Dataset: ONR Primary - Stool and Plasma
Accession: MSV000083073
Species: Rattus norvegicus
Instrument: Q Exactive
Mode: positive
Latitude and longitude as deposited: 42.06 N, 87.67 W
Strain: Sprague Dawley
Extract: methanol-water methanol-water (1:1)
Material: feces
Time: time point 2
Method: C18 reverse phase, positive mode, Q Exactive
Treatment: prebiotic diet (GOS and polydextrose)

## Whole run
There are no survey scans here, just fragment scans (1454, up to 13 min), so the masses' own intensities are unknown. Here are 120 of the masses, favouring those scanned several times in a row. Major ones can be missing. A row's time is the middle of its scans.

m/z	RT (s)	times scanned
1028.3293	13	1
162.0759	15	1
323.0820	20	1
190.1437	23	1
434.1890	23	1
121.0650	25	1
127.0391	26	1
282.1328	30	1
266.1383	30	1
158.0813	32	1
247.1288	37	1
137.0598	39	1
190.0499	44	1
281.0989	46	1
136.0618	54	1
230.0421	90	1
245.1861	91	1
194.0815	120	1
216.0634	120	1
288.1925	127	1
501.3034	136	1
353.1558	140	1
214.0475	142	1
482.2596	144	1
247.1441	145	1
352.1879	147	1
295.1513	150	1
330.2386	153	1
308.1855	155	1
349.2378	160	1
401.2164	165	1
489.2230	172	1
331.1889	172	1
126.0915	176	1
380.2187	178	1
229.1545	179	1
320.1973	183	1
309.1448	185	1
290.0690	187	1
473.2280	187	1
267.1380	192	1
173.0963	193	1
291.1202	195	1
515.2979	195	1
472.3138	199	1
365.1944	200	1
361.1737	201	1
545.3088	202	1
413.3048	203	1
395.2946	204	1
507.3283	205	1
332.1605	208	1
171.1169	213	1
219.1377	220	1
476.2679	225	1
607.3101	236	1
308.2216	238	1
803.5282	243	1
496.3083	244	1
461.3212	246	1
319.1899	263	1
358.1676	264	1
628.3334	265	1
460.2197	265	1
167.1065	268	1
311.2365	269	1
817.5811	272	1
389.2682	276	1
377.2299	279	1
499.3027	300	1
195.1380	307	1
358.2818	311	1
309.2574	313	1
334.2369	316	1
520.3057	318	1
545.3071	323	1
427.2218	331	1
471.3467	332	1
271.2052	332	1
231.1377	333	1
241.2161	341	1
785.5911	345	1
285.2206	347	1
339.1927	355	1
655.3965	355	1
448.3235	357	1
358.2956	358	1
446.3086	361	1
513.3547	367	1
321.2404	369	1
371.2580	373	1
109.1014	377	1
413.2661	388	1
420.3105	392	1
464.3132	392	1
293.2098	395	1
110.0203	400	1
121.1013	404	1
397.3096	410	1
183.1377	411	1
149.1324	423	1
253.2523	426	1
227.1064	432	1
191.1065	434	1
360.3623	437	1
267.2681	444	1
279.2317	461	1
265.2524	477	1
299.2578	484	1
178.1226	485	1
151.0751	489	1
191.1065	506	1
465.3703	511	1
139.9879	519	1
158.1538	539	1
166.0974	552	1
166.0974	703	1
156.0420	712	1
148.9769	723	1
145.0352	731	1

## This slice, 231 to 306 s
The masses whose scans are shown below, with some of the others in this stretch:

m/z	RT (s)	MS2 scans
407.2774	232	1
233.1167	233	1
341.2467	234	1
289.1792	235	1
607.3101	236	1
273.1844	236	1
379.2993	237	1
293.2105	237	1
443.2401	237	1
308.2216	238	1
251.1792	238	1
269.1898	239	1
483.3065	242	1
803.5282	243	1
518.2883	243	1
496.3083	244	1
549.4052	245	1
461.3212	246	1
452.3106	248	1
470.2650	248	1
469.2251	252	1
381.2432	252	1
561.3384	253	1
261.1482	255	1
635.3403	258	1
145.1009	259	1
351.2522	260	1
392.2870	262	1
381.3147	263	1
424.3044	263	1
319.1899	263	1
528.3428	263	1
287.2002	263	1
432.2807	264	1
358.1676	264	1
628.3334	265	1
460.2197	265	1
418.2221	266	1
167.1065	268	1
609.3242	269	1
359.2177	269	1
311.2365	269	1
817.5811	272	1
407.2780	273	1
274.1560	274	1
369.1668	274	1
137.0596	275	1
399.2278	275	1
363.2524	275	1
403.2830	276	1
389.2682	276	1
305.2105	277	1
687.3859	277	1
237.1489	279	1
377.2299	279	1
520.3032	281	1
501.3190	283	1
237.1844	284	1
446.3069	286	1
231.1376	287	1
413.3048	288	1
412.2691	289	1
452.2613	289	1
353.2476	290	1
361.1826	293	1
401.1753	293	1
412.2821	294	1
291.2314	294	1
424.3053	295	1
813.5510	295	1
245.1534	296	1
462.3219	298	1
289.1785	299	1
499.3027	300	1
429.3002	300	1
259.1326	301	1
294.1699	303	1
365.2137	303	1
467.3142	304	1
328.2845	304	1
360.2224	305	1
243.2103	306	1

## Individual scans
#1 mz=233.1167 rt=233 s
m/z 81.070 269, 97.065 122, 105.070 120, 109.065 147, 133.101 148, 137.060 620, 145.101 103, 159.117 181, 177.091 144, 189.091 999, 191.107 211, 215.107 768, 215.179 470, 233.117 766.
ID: Ion formula C14H17O3+; adduct and structure open.
Peak assignments:
- 233.117 = C14H17O3+ precursor
- 215.107 = C14H15O2+
- 191.107 = C12H15O2+
- 189.091 = C12H13O2+
- 177.091 = C11H13O2+
- 159.117 = C12H15+
- 145.101 = C11H13+
- 137.060 = C8H9O2+
- 133.101 = C10H13+
- 109.065 = C7H9O+
- 105.070 = C8H9+
- 97.065 = C6H9O+
- 81.070 = C6H9+

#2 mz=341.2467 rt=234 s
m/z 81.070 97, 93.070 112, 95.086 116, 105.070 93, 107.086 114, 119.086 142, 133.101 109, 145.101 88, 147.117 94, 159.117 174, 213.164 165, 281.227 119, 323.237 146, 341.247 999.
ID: Ion C23H33O2+, likely [M+H-2H2O]+ of C23H36O4; structure open. Likely class: Steroids and steroid derivatives.
Candidates for C23H36O4 [M+H-2H2O]+, with the chance of each:
- CC(CC(=O)O)C1CCC2C3C=CC4CC(O)CCC4(C)C3CC(O)C12C: 8%
- CC(CC(=O)O)C1C=CC2C3C(O)CC4CC(O)CCC4(C)C3CCC12C (in silico): 3%
- none of these: 89%
Peak assignments:
- 341.247 = C23H33O2+ precursor
- 323.237 = C23H31O+
- 281.227 = C21H29+
- 213.164 = C16H21+
- 159.117 = C12H15+
- 147.117 = C11H15+
- 145.101 = C11H13+
- 133.101 = C10H13+
- 119.086 = C9H11+
- 107.086 = C8H11+
- 105.070 = C8H9+
- 95.086 = C7H11+
- 93.070 = C7H9+
- 81.070 = C6H9+

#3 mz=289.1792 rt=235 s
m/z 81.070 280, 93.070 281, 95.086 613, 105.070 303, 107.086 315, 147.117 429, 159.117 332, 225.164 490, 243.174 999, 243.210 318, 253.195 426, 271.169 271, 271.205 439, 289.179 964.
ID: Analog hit: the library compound | C=C1CCC2C(C)(C(=O)O)CCCC2(C)C1CCC(=CCO)CO | [M+H-H2O]+ | delta -30.0470 | -C2H6. Ion formula C18H25O3+. Treat the relationship as a lead only.
Peak assignments:
- 289.179 = C18H25O3+ precursor
- 271.169 = C18H23O2+
- 243.174 = C17H23O+
- 225.164 = C17H21+
- 159.117 = C12H15+
- 147.117 = C11H15+
- 107.086 = C8H11+
- 105.070 = C8H9+
- 95.086 = C7H11+
- 93.070 = C7H9+
- 81.070 = C6H9+

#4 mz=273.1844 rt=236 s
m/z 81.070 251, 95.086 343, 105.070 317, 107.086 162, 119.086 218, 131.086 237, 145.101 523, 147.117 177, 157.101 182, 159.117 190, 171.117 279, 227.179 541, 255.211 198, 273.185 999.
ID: Ion formula C18H25O2+; adduct and structure open.
Peak assignments:
- 273.185 = C18H25O2+ precursor
- 227.179 = C17H23+
- 171.117 = C13H15+
- 159.117 = C12H15+
- 157.101 = C12H13+
- 147.117 = C11H15+
- 145.101 = C11H13+
- 131.086 = C10H11+
- 119.086 = C9H11+
- 107.086 = C8H11+
- 105.070 = C8H9+
- 95.086 = C7H11+
- 81.070 = C6H9+

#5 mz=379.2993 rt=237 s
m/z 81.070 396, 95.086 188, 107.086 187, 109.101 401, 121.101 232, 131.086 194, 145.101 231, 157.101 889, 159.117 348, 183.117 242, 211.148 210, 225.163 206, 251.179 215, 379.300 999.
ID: Ion formula C27H39O+; adduct and structure open.
Peak assignments:
- 379.300 = C27H39O+ precursor
- 251.179 = C19H23+
- 225.163 = C17H21+
- 211.148 = C16H19+
- 183.117 = C14H15+
- 159.117 = C12H15+
- 157.101 = C12H13+
- 145.101 = C11H13+
- 131.086 = C10H11+
- 109.101 = C8H13+
- 107.086 = C8H11+
- 95.086 = C7H11+
- 81.070 = C6H9+

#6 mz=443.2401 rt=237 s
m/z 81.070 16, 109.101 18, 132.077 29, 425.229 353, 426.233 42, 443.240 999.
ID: Ion C24H36NaO6+, likely [M+Na]+ of C24H36O6; structure open.
Peak assignments:
- 443.240 = C24H36NaO6+ precursor
- 425.229 = C24H34NaO5+
- 109.101 = C8H13+
- 81.070 = C6H9+

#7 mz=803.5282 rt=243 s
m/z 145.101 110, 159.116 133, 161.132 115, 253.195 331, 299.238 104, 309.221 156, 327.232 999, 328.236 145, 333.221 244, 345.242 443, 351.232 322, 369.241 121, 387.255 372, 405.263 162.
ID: Small ions: 161.132 C12H17+.

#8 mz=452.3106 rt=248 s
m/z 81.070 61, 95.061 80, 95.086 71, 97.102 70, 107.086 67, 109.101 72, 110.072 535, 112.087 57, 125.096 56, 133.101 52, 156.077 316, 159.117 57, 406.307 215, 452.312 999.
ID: Ion C24H42N3O5+, likely [M+H]+ of C24H41N3O5; structure open.
Candidates for C24H41N3O5 [M+H]+, with the chance of each:
- O=C(O)CCCCCCCCCCCCCCCCC(=O)NC(Cc1cnc[nH]1)C(=O)O (in silico): 12%
- O=C(CCCCCCCC1OC1CCCCCCCCO)NC(Cc1cnc[nH]1)C(=O)O (in silico): 4%
- none of these: 84%
Peak assignments:
- 452.312 = C24H42N3O5+ precursor
- 406.307 = C23H40N3O3+
- 159.117 = C12H15+
- 156.077 = C6H10N3O2+
- 133.101 = C10H13+
- 125.096 = C8H13O+
- 112.087 = C5H10N3+
- 110.072 = C5H8N3+
- 109.101 = C8H13+
- 107.086 = C8H11+
- 97.102 = C7H13+
- 95.086 = C7H11+
- 95.061 = C5H7N2+
- 81.070 = C6H9+

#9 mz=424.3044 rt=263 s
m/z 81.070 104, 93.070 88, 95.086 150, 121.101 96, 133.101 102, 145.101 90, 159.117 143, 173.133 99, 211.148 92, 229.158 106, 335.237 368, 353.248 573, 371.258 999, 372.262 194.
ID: [M+NH4]+ of C24H38O5. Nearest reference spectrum 3-Dehydrocholic acid, CC(CCC(=O)O)C1CCC2C3C(O)CC4CC(=O)CCC4(C)C3CC(O)C12C; the fit is partial, so an isomer is as likely.
Peak assignments:
- 371.258 = C24H35O3+
- 353.248 = C24H33O2+
- 335.237 = C24H31O+
- 211.148 = C16H19+
- 173.133 = C13H17+
- 159.117 = C12H15+
- 145.101 = C11H13+
- 133.101 = C10H13+
- 95.086 = C7H11+
- 93.070 = C7H9+
- 81.070 = C6H9+

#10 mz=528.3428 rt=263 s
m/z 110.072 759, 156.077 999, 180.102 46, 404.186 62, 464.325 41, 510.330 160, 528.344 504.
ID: Ion C30H46N3O5+, likely [M+H]+ of C30H45N3O5; structure open.
Candidates for C30H45N3O5 [M+H]+, with the chance of each:
- CC(CCC(=O)NC(Cc1cnc[nH]1)C(=O)O)C1CCC2C3C(O)CC4CC(=O)CCC4(C)C3CCC12C (in silico): 9%
- CC(CCC(=O)NC(Cc1c[nH]cn1)C(=O)O)C1CCC2C3CCC4CC(=O)CCC4(C)C3CC(O)C12C (in silico): 5%
- none of these: 86%
Peak assignments:
- 528.344 = C30H46N3O5+ precursor
- 180.102 = C10H14NO2+
- 156.077 = C6H10N3O2+
- 110.072 = C5H8N3+

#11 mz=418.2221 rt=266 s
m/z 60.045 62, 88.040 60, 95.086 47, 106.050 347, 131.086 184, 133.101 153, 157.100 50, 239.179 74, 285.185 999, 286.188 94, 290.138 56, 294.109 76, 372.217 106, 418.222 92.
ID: Ion formula C23H32NO6+; adduct and structure open. Likely class: Prenol lipids.
Peak assignments:
- 418.222 = C23H32NO6+ precursor
- 372.217 = C22H30NO4+
- 290.138 = C16H20NO4+
- 285.185 = C19H25O2+
- 157.100 = C12H13+
- 133.101 = C10H13+
- 131.086 = C10H11+
- 106.050 = C3H8NO3+
- 95.086 = C7H11+
- 88.040 = C3H6NO2+
- 60.045 = C2H6NO+

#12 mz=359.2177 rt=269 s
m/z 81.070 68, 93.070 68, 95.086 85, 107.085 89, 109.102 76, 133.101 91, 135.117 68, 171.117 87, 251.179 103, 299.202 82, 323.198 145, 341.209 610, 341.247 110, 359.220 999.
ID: Ion C20H32NaO4+, likely [M+Na]+ of C20H32O4; structure open. A better scan would help confirm this.
Candidates for C20H32O4 [M+Na]+, with the chance of each:
- Prostaglandin A1, CCCCCC(O)C=CC1C=CC(=O)C1CCCCCCC(=O)O: 39%
- none of these: 61%
Peak assignments:
- 359.220 = C20H32NaO4+ precursor
- 341.209 = C20H30NaO3+
- 299.202 = C20H27O2+
- 251.179 = C19H23+
- 171.117 = C13H15+
- 135.117 = C10H15+
- 133.101 = C10H13+
- 109.102 = C8H13+
- 107.085 = C8H11+
- 95.086 = C7H11+
- 93.070 = C7H9+
- 81.070 = C6H9+

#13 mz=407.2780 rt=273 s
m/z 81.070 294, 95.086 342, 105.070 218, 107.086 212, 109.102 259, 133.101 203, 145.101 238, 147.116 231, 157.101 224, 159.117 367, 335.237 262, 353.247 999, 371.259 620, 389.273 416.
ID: Ion C24H39O5+, likely [M+H]+ of C24H38O5; structure open. Likely class: Steroids and steroid derivatives.
Candidates for C24H38O5 [M+H]+, with the chance of each:
- CC(CCC(=O)O)C1CCC2C3C(=O)C(O)C4CC(O)CCC4(C)C3CCC12C: 10%
- CC(CCC(=O)O)C1CCC2C3C(=O)CC4CC(O)CCC4(C)C3C(O)CC12C: 4%
- 3alpha,12beta-Dihydroxy-11-oxo-5beta-cholan-24-oic Acid, CC(CCC(=O)O)C1CCC2C3CCC4CC(O)CCC4(C)C3C(=O)C(O)C12C: 4%
- 3alpha,9alpha-Dihydroxy-11-oxo-5beta-cholan-24-oic Acid, CC(CCC(=O)O)C1CCC2C3CCC4CC(O)CCC4(C)C3(O)C(=O)CC12C: 3%
- none of these: 79%
Peak assignments:
- 371.259 = C24H35O3+
- 353.247 = C24H33O2+
- 335.237 = C24H31O+
- 159.117 = C12H15+
- 157.101 = C12H13+
- 147.116 = C11H15+
- 145.101 = C11H13+
- 133.101 = C10H13+
- 109.102 = C8H13+
- 107.086 = C8H11+
- 105.070 = C8H9+
- 95.086 = C7H11+
- 81.070 = C6H9+

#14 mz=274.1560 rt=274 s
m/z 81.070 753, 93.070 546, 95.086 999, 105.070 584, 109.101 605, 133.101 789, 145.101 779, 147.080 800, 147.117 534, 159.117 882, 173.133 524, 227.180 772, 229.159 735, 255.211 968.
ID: Small ions: 173.133 C13H17+, 159.117 C12H15+, 147.117 C11H15+, 145.101 C11H13+, 133.101 C10H13+, 109.101 C8H13+, 105.070 C8H9+, 95.086 C7H11+, 93.070 C7H9+, 81.070 C6H9+.

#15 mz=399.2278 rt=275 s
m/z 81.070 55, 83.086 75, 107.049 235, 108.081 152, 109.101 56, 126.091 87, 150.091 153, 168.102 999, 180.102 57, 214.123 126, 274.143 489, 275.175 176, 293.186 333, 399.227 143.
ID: Ion C23H31N2O4+, likely [M+H]+ of C23H30N2O4; structure open.
Peak assignments:
- 399.227 = C23H31N2O4+ precursor
- 293.186 = C16H25N2O3+
- 275.175 = C16H23N2O2+
- 274.143 = C16H20NO3+
- 214.123 = C14H16NO+
- 180.102 = C10H14NO2+
- 168.102 = C9H14NO2+
- 150.091 = C9H12NO+
- 126.091 = C7H12NO+
- 109.101 = C8H13+
- 108.081 = C7H10N+
- 107.049 = C7H7O+
- 83.086 = C6H11+
- 81.070 = C6H9+

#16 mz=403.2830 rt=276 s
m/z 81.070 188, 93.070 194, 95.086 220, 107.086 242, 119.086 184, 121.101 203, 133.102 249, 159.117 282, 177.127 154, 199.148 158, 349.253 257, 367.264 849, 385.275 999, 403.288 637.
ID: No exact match. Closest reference: Gitoxigenin, CC12CCC(O)CC1CCC1C2CCC2(C)C(C3=CC(=O)OC3)C(O)CC12O ([M+H-H2O]+ 373.2373), shifted by +30.0470 (+C2H6). Ion formula C25H39O4+. The link is tentative.
Peak assignments:
- 403.288 = C25H39O4+ precursor
- 385.275 = C25H37O3+
- 367.264 = C25H35O2+
- 349.253 = C25H33O+
- 199.148 = C15H19+
- 159.117 = C12H15+
- 133.102 = C10H13+
- 119.086 = C9H11+
- 107.086 = C8H11+
- 95.086 = C7H11+
- 93.070 = C7H9+
- 81.070 = C6H9+

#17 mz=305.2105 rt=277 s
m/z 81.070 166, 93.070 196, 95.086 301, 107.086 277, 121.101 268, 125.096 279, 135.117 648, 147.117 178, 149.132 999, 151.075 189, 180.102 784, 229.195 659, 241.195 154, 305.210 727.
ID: Ion formula C19H29O3+; adduct and structure open.
Peak assignments:
- 305.210 = C19H29O3+ precursor
- 241.195 = C18H25+
- 229.195 = C17H25+
- 151.075 = C9H11O2+
- 149.132 = C11H17+
- 147.117 = C11H15+
- 135.117 = C10H15+
- 125.096 = C8H13O+
- 107.086 = C8H11+
- 95.086 = C7H11+
- 93.070 = C7H9+
- 81.070 = C6H9+

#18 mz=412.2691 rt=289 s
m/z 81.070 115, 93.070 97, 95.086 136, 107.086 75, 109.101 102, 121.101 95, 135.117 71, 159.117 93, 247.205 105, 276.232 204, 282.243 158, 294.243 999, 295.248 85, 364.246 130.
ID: Ion formula C22H38NO6+; adduct and structure open.
Peak assignments:
- 294.243 = C18H32NO2+
- 282.243 = C17H32NO2+
- 276.232 = C18H30NO+
- 247.205 = C17H27O+
- 159.117 = C12H15+
- 135.117 = C10H15+
- 109.101 = C8H13+
- 107.086 = C8H11+
- 95.086 = C7H11+
- 93.070 = C7H9+
- 81.070 = C6H9+

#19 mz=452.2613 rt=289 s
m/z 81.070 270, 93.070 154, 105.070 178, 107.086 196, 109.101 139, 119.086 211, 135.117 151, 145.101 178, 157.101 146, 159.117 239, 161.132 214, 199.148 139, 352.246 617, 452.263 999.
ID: Small ions: 161.132 C12H17+, 159.117 C12H15+, 157.101 C12H13+, 135.117 C10H15+, 119.086 C9H11+, 109.101 C8H13+, 107.086 C8H11+, 105.070 C8H9+, 93.070 C7H9+, 81.070 C6H9+. Ranked ion formulas (unconfirmed): C22H39NNaO7+ 0.22.

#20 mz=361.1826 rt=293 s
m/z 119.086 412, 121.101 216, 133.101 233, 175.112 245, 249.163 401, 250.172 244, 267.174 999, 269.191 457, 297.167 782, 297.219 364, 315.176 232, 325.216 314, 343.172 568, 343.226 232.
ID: Tentative composition C21H29O3S+.
Candidates, with the chance of each:
- Tixocortol, CC12CCC(=O)C=C1CCC1C2C(O)CC2(C)C1CCC2(O)C(=O)CS as [M+H-H2O]+: 7%
- CC(=O)SC1CC(=O)C=C2CCC3C4CCC(=O)C4(C)CCC3C21C as [M+H]+: 3%
- none of these: 90%
Peak assignments:
- 343.172 = C21H27O2S+
- 297.167 = C20H25S+
- 269.191 = C19H25O+
- 267.174 = C19H23O+
- 250.172 = C19H22+•
- 249.163 = C19H21+
- 175.112 = C12H15O+
- 133.101 = C10H13+
- 119.086 = C9H11+

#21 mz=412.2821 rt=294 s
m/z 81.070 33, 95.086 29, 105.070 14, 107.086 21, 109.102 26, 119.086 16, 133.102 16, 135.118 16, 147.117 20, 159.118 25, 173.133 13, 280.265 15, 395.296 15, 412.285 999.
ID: Small ions: 173.133 C13H17+, 159.118 C12H15+, 147.117 C11H15+, 135.118 C10H15+, 133.102 C10H13+, 109.102 C8H13+, 107.086 C8H11+, 105.070 C8H9+, 95.086 C7H11+, 81.070 C6H9+. Ranked ion formulas (unconfirmed): C19H43NO6P+ 0.49.

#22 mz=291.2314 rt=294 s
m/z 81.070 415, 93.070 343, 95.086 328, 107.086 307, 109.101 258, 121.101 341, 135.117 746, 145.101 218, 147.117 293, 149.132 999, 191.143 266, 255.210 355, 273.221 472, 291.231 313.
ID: Ion C19H31O2+, likely [M+H]+ of C19H30O2; structure open.
Candidates for C19H30O2 [M+H]+, with the chance of each:
- androst-5-en-3beta,17beta-diol, CC12CCC(O)CC1=CCC1C2CCC2(C)C(O)CCC12: 11%
- none of these: 89%
Peak assignments:
- 291.231 = C19H31O2+ precursor
- 273.221 = C19H29O+
- 255.210 = C19H27+
- 191.143 = C13H19O+
- 149.132 = C11H17+
- 147.117 = C11H15+
- 145.101 = C11H13+
- 135.117 = C10H15+
- 109.101 = C8H13+
- 107.086 = C8H11+
- 95.086 = C7H11+
- 93.070 = C7H9+
- 81.070 = C6H9+

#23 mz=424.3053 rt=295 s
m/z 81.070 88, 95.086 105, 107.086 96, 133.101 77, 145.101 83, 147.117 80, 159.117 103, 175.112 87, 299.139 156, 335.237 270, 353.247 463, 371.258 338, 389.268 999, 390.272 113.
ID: Likely CC(CCC(=O)O)C1CCC2C3C(=O)C(O)C4CC(O)CCC4(C)C3CCC12C or a close isomer (C24H38O5, [M+NH4]+).
Candidates for C24H38O5 [M+NH4]+, with the chance of each:
- CC(CCC(=O)O)C1CCC2C3C(=O)C(O)C4CC(O)CCC4(C)C3CCC12C: 14%
- none of these: 86%
Peak assignments:
- 389.268 = C24H37O4+
- 371.258 = C24H35O3+
- 353.247 = C24H33O2+
- 335.237 = C24H31O+
- 175.112 = C12H15O+
- 159.117 = C12H15+
- 147.117 = C11H15+
- 145.101 = C11H13+
- 133.101 = C10H13+
- 107.086 = C8H11+
- 95.086 = C7H11+
- 81.070 = C6H9+

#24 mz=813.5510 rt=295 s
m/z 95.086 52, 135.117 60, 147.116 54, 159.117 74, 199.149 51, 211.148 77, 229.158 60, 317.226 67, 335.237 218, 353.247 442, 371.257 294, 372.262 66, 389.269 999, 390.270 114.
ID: Comes out with scan 23, and together they fit one molecule, C24H38O5, as [M+NH4]+ there and [2M+H]+ here. That would make the ion C48H77O10+.
Peak assignments:
- 389.269 = C24H37O4+
- 335.237 = C24H31O+
- 317.226 = C24H29+
- 229.158 = C16H21O+
- 211.148 = C16H19+
- 199.149 = C15H19+
- 159.117 = C12H15+
- 147.116 = C11H15+
- 135.117 = C10H15+
- 95.086 = C7H11+

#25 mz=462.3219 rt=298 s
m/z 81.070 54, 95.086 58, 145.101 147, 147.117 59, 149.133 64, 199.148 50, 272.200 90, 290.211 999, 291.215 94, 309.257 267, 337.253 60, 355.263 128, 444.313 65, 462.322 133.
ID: Tentative composition C27H44NO5+.
Peak assignments:
- 462.322 = C27H44NO5+ precursor
- 444.313 = C27H42NO4+
- 355.263 = C24H35O2+
- 337.253 = C24H33O+
- 309.257 = C23H33+
- 290.211 = C18H28NO2+
- 272.200 = C18H26NO+
- 199.148 = C15H19+
- 149.133 = C11H17+
- 147.117 = C11H15+
- 145.101 = C11H13+
- 95.086 = C7H11+
- 81.070 = C6H9+

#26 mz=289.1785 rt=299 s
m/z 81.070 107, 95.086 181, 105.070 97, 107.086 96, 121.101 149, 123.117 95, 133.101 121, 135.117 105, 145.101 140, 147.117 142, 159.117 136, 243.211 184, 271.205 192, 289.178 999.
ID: Small ions: 159.117 C12H15+, 147.117 C11H15+, 145.101 C11H13+, 135.117 C10H15+, 133.101 C10H13+, 123.117 C9H15+, 107.086 C8H11+, 105.070 C8H9+, 95.086 C7H11+, 81.070 C6H9+.

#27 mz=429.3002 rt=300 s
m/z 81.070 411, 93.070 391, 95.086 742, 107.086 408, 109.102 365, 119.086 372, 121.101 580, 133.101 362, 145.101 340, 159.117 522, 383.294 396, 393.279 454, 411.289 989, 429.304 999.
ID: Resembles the [M+H]+ spectrum of 9-acetyl-17-hydroxy-10,14-dimethyl-20-oxahexacyclo[11.9.0.0<2,10>.0<4,9>.0<14, 19>.0<19,21>]docosane (CC(=O)C12CCCCC1CC1C3CC4OC45CC(O)CCC5(C)C3CCC12C, m/z 387.2894); the precursor differs by +C2H2O. Formula C27H40O4, [M+H]+. The scaffold is a hypothesis.
Peak assignments:
- 429.304 = C27H41O4+ precursor
- 411.289 = C27H39O3+
- 393.279 = C27H37O2+
- 159.117 = C12H15+
- 145.101 = C11H13+
- 133.101 = C10H13+
- 119.086 = C9H11+
- 109.102 = C8H13+
- 107.086 = C8H11+
- 95.086 = C7H11+
- 93.070 = C7H9+
- 81.070 = C6H9+

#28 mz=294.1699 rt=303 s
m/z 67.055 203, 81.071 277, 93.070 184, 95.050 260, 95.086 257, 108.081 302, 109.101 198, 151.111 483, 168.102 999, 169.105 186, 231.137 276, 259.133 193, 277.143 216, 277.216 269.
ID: Ion formula C16H24NO4+; adduct and structure open.
Peak assignments:
- 277.143 = C16H21O4+
- 259.133 = C16H19O3+
- 168.102 = C9H14NO2+
- 151.111 = C10H15O+
- 109.101 = C8H13+
- 95.086 = C7H11+
- 95.050 = C6H7O+
- 93.070 = C7H9+
- 81.071 = C6H9+
- 67.055 = C5H7+

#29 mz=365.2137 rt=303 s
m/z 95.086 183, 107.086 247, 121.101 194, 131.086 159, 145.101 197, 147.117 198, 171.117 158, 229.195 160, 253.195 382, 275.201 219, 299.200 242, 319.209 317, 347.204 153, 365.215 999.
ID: C21H33O3S+ fits the precursor's mass; [M+H]+ of C21H32O3S. Structure not assigned.
Peak assignments:
- 365.215 = C21H33O3S+ precursor
- 347.204 = C21H31O2S+
- 319.209 = C20H31OS+
- 275.201 = C18H27O2+
- 253.195 = C19H25+
- 229.195 = C17H25+
- 171.117 = C13H15+
- 147.117 = C11H15+
- 145.101 = C11H13+
- 131.086 = C10H11+
- 107.086 = C8H11+
- 95.086 = C7H11+

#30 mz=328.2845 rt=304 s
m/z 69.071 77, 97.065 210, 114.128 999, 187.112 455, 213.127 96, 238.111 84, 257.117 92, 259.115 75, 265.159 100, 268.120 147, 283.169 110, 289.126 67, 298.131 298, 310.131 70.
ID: Ion formula C19H38NO3+; adduct and structure open.
Peak assignments:
- 114.128 = C7H16N+
- 97.065 = C6H9O+
- 69.071 = C5H9+

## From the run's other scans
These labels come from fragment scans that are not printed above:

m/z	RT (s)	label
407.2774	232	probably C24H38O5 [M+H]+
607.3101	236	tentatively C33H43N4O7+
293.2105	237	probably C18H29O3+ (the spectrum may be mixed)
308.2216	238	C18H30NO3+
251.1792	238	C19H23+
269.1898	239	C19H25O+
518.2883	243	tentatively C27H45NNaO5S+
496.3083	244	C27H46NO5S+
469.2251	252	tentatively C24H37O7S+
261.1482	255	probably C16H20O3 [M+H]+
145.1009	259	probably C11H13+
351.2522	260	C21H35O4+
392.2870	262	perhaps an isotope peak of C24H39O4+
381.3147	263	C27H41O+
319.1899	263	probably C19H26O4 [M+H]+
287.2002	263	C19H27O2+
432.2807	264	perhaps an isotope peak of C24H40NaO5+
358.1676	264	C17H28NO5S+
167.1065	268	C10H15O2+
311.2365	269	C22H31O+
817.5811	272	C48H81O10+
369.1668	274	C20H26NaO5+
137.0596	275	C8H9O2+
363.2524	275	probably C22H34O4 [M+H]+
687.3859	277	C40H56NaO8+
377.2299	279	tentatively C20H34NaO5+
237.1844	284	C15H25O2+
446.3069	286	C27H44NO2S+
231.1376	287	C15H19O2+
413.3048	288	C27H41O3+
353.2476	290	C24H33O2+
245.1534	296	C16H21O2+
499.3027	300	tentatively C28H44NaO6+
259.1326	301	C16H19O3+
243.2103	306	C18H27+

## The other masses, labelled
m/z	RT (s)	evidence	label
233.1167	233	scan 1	C14H17O3+
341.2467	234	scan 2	probably C23H36O4 [M+H-2H2O]+
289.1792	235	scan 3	C18H25O3+
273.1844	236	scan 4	C18H25O2+
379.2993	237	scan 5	C27H39O+
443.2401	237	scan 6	probably C24H36O6 [M+Na]+
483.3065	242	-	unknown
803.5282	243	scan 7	unknown
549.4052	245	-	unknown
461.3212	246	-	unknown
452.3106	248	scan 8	probably C24H41N3O5 [M+H]+
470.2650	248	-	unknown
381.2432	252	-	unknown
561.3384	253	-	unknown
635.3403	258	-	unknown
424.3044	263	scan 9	tentatively 3-Dehydrocholic acid or an isomer, C24H38O5 [M+NH4]+
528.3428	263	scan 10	probably C30H45N3O5 [M+H]+
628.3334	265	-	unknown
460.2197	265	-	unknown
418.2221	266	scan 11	C23H32NO6+
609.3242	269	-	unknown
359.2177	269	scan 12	probably C20H32O4 [M+Na]+
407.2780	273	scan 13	probably C24H38O5 [M+H]+
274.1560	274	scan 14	unknown
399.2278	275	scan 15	probably C23H30N2O4 [M+H]+
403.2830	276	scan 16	C25H39O4+
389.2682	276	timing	probably [M+H-H2O]+ of the molecule that gives 407.2780 (C24H38O5)
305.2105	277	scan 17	C19H29O3+
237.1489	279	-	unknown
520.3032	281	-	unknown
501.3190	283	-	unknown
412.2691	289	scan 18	C22H38NO6+
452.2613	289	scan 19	unknown
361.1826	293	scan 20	tentatively C21H29O3S+
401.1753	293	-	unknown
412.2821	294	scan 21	unknown
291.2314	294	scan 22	probably C19H30O2 [M+H]+
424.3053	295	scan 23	likely CC(CCC(=O)O)C1CCC2C3C(=O)C(O)C4CC(O)CCC4(C)C3CCC12C or an isomer, C24H38O5 [M+NH4]+
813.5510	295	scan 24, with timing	probably [2M+H]+ of the molecule that gives 424.3053 (C24H38O5)
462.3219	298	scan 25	tentatively C27H44NO5+
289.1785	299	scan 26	unknown
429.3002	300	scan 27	probably C27H40O4 [M+H]+
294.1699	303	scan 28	C16H24NO4+
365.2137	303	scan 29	probably C21H32O3S [M+H]+
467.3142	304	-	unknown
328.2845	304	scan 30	C19H38NO3+
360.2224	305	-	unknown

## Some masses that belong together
- At 273 s, 2 masses probably come from one molecule, C24H38O5: 407.2780 [M+H]+ and 389.2682 [M+H-H2O]+.
- At 295 s, 2 masses probably come from one molecule, likely CC(CCC(=O)O)C1CCC2C3C(=O)C(O)C4CC(O)CCC4(C)C3CCC12C or an isomer (C24H38O5): 424.3053 [M+NH4]+ and 813.5510 [2M+H]+.